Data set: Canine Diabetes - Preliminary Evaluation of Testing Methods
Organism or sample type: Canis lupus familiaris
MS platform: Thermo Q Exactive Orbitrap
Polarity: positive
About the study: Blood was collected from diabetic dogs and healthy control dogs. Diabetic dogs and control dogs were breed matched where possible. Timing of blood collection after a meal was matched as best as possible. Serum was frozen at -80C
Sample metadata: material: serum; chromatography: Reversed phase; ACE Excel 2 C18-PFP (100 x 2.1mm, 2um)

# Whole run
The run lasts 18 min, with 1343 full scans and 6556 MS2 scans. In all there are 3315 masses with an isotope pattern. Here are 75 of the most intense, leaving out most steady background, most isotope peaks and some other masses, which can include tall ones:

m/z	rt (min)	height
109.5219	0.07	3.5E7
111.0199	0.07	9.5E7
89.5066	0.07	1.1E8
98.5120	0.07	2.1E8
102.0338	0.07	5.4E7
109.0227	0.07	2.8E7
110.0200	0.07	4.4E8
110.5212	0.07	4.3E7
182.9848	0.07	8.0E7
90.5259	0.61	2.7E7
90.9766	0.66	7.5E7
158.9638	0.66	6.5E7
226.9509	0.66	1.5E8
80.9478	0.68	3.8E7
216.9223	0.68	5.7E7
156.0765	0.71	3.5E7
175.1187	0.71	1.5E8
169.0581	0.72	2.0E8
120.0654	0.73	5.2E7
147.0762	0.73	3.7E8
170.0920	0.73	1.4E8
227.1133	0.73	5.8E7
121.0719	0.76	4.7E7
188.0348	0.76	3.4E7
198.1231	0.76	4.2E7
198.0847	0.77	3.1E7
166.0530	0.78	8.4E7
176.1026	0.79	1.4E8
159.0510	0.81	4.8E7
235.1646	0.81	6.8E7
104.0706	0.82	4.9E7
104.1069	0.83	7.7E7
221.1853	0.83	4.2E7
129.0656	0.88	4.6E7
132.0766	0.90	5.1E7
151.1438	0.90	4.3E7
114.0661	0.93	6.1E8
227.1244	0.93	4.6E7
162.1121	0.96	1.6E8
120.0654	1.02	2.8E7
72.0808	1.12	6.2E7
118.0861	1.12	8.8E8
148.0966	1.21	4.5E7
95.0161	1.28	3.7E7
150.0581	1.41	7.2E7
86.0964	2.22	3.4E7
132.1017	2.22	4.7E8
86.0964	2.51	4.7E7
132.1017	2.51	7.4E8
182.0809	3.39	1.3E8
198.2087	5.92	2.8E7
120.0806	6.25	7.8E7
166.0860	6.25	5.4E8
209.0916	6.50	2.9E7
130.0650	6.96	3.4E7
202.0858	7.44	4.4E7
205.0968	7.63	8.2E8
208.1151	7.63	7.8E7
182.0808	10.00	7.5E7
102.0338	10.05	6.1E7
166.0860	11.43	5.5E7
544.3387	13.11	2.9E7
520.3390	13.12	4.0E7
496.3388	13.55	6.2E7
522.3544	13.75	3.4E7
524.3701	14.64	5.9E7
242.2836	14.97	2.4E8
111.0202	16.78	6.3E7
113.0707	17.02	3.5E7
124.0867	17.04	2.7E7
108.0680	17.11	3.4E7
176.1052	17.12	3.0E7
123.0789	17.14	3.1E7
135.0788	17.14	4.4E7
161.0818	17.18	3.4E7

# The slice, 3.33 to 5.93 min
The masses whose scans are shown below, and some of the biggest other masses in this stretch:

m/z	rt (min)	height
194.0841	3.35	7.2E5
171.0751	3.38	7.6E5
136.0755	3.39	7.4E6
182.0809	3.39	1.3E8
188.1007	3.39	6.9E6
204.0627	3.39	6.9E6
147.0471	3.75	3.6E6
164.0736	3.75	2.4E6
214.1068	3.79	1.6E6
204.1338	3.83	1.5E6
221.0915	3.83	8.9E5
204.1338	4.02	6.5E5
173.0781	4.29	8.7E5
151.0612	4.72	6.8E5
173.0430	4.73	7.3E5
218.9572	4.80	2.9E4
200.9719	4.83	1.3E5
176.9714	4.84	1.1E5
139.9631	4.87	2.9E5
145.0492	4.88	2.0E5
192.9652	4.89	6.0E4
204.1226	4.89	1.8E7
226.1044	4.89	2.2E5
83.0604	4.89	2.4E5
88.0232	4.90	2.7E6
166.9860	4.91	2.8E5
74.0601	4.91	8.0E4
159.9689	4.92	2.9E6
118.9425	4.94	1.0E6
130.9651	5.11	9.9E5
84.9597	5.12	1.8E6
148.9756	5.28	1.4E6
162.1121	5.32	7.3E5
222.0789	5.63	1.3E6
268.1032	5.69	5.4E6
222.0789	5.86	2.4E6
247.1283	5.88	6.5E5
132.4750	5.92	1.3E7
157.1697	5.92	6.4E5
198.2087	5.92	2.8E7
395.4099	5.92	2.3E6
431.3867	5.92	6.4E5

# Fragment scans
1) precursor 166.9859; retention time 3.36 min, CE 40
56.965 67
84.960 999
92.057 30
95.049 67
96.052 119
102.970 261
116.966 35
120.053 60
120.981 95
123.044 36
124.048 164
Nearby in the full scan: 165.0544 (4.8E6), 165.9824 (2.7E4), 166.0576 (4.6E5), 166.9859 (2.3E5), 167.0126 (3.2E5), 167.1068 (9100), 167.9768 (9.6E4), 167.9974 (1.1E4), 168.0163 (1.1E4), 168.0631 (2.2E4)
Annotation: Reads as inorganic or metal-containing ion. The spectrum may be mixed.

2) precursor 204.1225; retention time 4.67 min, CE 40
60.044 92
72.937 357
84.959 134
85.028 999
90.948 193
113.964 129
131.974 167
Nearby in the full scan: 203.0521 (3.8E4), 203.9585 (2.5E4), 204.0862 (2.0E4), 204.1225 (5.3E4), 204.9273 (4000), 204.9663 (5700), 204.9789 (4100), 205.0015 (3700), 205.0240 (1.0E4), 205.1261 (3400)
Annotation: Composition C9H18NO4+; not identified further.
Assigned peaks: 60.044 = C2H6NO+; 85.028 = C4H5O2+

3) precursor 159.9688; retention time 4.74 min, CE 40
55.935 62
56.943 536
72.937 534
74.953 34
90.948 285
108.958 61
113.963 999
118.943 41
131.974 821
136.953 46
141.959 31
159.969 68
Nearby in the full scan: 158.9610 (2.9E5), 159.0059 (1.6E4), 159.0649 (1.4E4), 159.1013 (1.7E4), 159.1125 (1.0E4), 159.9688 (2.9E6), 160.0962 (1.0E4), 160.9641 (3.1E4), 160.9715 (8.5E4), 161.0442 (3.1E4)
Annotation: Reads as inorganic or metal-containing ion.

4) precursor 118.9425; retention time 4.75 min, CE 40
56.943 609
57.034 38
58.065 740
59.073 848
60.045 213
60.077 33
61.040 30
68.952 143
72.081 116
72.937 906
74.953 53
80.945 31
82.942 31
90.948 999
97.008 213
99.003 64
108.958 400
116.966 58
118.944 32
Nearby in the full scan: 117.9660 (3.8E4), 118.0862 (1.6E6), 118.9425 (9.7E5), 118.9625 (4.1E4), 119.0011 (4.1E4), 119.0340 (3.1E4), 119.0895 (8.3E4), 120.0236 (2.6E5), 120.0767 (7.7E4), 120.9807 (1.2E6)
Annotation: Reads as iron adduct ion (FeCH3O3+).

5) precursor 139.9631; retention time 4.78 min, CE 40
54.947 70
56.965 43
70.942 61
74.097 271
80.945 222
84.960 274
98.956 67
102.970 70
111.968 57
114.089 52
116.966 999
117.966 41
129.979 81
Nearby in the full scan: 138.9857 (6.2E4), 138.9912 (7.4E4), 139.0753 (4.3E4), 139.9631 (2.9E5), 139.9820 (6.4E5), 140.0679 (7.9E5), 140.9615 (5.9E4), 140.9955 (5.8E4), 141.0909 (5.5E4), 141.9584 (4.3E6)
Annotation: Reads as inorganic or metal-containing ion. The spectrum may be mixed.

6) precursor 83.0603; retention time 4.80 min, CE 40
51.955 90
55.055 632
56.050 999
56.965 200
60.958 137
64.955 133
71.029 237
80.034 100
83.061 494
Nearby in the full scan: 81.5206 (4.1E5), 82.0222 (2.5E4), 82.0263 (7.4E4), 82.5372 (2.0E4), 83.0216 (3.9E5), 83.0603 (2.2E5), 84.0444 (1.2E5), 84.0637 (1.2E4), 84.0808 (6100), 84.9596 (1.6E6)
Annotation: Composition C4H7N2+; not identified further. This scan alone may not settle the call. The spectrum may be mixed.

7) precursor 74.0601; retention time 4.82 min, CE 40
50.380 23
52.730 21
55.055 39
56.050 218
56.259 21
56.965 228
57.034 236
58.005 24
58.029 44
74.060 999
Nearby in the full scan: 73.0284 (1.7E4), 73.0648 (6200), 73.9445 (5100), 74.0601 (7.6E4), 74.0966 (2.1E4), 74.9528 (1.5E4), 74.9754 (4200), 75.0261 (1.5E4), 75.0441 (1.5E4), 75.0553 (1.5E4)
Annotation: C3H8NO+; most likely C3H7NO as [M+H]+. No structure assigned.
Possible structures for C3H7NO [M+H]+ (probability): Aminoacetone, CC(=O)CN (43%); Propanamide, CCC(N)=O (4%); 3-Aminopropanal, NCCC=O (3%); something else (50%)
Assigned peaks: 56.050 = C3H6N+ loss of H2O; 57.034 = C3H5O+ loss of NH3; 58.029 = C2H4NO+ loss of CH4; 74.060 = C3H8NO+ precursor

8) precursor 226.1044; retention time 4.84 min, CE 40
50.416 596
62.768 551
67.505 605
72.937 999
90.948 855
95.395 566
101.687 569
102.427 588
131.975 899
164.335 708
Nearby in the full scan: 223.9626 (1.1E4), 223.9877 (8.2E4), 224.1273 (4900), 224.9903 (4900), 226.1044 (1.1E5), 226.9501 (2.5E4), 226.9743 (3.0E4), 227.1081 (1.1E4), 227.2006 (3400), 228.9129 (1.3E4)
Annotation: Tentative composition C9H17NNaO4+. This scan alone may not settle the call. Some main peaks are unassigned, so the spectrum may be mixed.

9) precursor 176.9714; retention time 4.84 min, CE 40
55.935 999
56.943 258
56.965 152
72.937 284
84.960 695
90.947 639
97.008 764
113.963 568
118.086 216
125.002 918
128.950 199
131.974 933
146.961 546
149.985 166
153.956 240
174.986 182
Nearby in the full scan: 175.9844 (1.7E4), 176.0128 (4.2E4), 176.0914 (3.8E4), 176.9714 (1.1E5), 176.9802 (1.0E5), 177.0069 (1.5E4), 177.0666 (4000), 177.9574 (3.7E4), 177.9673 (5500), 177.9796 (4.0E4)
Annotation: Reads as inorganic or metal-containing ion. The spectrum may be mixed.

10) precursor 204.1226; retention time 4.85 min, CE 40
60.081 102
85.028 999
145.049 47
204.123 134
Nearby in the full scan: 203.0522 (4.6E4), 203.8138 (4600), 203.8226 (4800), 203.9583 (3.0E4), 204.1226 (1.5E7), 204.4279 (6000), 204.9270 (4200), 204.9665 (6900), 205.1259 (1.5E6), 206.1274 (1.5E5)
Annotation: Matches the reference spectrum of Acetylcarnitine. Formula C9H17NO4, ion [M+H]+, structure CC(=O)OC(CC(=O)[O-])C[N+](C)(C)C. Lipid shorthand: CAR 2:0. Compound class: Lipids and lipid-like molecules / Fatty Acyls.
Assigned peaks: 60.081 = C3H10N+ protonated trimethylamine; 85.028 = C4H5O2+ acylcarnitine marker; 145.049 = C6H9O4+ loss of C3H9N; 204.123 = C9H18NO4+ precursor

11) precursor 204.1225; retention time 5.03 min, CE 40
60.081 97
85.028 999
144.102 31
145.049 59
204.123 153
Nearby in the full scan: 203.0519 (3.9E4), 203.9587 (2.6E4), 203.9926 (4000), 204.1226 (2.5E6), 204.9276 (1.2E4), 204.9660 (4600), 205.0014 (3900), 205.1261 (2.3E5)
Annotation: C9H18NO4, seen as [M]+. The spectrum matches Acetylcarnitine, CC(=O)OC(CC(=O)O)C[N+](C)(C)C (MSI level 2). In shorthand, CAR 2:0.
Assigned peaks: 60.081 = C3H10N+ protonated trimethylamine; 85.028 = C4H5O2+ acylcarnitine marker; 144.102 = C7H14NO2+ loss of C2H4O2; 145.049 = C6H9O4+ (*CC(CC(=O)O)OC(C)=O); 204.123 = C9H18NO4+ precursor

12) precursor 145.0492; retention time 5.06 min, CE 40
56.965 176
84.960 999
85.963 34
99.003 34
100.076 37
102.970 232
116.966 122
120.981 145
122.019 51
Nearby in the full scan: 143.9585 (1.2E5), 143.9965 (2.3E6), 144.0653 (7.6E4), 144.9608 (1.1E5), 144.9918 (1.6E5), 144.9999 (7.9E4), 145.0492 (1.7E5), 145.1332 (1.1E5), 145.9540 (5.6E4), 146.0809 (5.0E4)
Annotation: Tentative composition C6H9O4+. Some main peaks are unassigned, so the spectrum may be mixed. The spectrum may be mixed.

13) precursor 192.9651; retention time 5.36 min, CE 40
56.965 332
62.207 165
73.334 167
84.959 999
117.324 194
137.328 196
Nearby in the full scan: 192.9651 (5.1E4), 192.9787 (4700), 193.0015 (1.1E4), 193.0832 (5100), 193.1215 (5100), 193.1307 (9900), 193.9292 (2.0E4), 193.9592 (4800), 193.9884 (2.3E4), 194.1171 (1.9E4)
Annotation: Reads as calcium adduct ion (CaC3H5O7+). This scan alone may not settle the call.

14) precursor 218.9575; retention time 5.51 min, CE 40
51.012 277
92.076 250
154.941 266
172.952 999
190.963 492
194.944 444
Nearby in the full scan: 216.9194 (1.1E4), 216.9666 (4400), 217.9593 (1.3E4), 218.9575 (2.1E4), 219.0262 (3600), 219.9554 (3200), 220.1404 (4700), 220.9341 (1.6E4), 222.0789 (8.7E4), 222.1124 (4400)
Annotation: Reads as inorganic or metal-containing ion.

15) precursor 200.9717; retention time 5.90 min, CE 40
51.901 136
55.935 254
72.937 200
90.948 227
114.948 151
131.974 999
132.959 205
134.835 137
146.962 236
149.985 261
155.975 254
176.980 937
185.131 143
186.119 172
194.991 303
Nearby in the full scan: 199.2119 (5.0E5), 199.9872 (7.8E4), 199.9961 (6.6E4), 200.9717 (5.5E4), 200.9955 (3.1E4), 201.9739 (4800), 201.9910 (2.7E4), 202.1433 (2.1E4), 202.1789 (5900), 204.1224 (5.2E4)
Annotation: Reads as inorganic or metal-containing ion.

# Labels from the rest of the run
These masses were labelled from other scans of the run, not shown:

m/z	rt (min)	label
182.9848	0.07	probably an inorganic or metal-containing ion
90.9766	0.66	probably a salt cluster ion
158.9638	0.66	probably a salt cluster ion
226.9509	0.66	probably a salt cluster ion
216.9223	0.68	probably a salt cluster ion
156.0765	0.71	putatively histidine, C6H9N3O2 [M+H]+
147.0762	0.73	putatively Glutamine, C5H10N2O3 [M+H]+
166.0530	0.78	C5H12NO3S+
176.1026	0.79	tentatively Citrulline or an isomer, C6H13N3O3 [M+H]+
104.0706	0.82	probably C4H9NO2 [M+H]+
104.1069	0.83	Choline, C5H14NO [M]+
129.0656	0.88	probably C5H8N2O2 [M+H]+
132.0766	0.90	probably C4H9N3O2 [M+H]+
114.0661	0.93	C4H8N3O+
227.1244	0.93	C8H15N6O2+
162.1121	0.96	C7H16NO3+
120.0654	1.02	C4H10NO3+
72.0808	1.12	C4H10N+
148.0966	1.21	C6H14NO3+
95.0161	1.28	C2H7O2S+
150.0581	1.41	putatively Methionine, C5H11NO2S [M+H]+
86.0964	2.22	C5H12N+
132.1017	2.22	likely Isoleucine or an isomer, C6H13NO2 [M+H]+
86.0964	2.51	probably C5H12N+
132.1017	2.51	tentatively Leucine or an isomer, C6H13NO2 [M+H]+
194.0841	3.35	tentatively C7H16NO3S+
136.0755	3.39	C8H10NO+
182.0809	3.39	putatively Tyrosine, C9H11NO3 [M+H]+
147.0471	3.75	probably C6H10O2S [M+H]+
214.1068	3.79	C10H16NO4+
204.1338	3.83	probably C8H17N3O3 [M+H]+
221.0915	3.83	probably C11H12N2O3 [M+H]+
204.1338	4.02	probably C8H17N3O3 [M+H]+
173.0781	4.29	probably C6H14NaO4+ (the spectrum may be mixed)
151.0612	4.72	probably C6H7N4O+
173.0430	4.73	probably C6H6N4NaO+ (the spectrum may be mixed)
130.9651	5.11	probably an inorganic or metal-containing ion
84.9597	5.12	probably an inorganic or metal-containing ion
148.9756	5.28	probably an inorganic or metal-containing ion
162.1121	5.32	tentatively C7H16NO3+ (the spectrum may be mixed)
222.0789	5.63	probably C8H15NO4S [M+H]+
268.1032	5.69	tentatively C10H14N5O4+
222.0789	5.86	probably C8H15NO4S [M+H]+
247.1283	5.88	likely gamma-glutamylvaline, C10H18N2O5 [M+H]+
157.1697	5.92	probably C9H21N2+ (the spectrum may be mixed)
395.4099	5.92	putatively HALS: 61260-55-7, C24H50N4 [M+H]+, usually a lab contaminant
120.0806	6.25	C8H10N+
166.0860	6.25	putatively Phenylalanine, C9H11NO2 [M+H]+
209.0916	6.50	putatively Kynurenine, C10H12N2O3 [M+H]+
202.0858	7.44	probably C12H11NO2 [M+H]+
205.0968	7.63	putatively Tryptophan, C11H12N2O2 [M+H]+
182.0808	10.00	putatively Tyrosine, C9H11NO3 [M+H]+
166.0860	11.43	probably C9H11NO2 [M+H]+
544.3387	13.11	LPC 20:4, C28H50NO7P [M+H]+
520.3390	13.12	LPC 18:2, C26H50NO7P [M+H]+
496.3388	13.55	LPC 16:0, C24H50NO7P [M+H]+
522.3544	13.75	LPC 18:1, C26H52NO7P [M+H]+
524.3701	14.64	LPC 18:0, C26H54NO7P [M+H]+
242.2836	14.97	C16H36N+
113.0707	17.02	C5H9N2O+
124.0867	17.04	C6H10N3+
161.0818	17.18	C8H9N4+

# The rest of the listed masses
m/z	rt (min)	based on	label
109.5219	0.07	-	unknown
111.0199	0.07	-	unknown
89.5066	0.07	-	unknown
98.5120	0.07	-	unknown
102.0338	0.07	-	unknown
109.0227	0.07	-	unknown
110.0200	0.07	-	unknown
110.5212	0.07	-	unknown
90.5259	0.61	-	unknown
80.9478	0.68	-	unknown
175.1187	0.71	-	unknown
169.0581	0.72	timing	probably [M+Na]+ of the molecule that gives 147.0762 (putatively Glutamine)
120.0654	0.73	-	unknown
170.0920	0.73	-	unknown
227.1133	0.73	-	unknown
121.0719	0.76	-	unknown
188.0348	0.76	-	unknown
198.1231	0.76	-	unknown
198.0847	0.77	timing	probably [M+Na]+ of the molecule that gives 176.1026 (tentatively Citrulline or an isomer)
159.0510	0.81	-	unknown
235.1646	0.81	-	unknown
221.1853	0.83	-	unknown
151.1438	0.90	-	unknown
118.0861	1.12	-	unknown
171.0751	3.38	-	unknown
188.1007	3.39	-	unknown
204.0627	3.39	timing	probably [M+Na]+ of the molecule that gives 182.0809 (putatively Tyrosine)
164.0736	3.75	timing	probably [M+NH4]+ of the molecule that gives 147.0471 (C6H10O2S)
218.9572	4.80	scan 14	probably an inorganic or metal-containing ion
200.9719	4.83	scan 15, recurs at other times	probably an inorganic or metal-containing ion (perhaps background, or a peak's tail)
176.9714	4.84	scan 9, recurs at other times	probably an inorganic or metal-containing ion (perhaps background, or a peak's tail)
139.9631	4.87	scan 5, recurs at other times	probably an inorganic or metal-containing ion (perhaps background, or a peak's tail)
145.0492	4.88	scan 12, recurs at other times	tentatively C6H9O4+ (the spectrum may be mixed) (perhaps background, or a peak's tail)
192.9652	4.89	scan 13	probably a calcium adduct ion
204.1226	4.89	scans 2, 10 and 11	putatively Acetylcarnitine, C9H17NO4 [M+H]+
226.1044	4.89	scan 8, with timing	probably [M+Na]+ of the molecule that gives 204.1226 (putatively Acetylcarnitine)
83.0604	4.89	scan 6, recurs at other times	probably C4H7N2+ (the spectrum may be mixed) (perhaps background, or a peak's tail)
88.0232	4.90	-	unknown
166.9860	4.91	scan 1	probably an inorganic or metal-containing ion
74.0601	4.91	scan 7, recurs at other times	probably C3H7NO [M+H]+ (perhaps background, or a peak's tail)
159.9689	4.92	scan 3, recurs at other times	probably an inorganic or metal-containing ion (perhaps background, or a peak's tail)
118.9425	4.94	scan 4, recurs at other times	probably an iron adduct ion (perhaps background, or a peak's tail)
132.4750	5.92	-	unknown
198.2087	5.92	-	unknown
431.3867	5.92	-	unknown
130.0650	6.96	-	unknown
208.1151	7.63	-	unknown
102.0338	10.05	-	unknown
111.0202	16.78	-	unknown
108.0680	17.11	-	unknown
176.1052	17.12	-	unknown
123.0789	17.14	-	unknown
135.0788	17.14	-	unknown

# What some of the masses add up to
- At 0.73 min, 2 masses probably come from one molecule, putatively Glutamine (C5H10N2O3): 147.0762 [M+H]+ and 169.0581 [M+Na]+.
- At 0.79 min, 2 masses probably come from one molecule, tentatively Citrulline or an isomer (C6H13N3O3): 176.1026 [M+H]+ and 198.0847 [M+Na]+.
- At 3.39 min, 2 masses probably come from one molecule, putatively Tyrosine (C9H11NO3): 182.0809 [M+H]+ and 204.0627 [M+Na]+.
- At 3.75 min, 2 masses probably come from one molecule, C6H10O2S: 147.0471 [M+H]+ and 164.0736 [M+NH4]+.
- At 4.89 min, 2 masses probably come from one molecule, putatively Acetylcarnitine (C9H17NO4): 204.1226 [M+H]+ and 226.1044 [M+Na]+.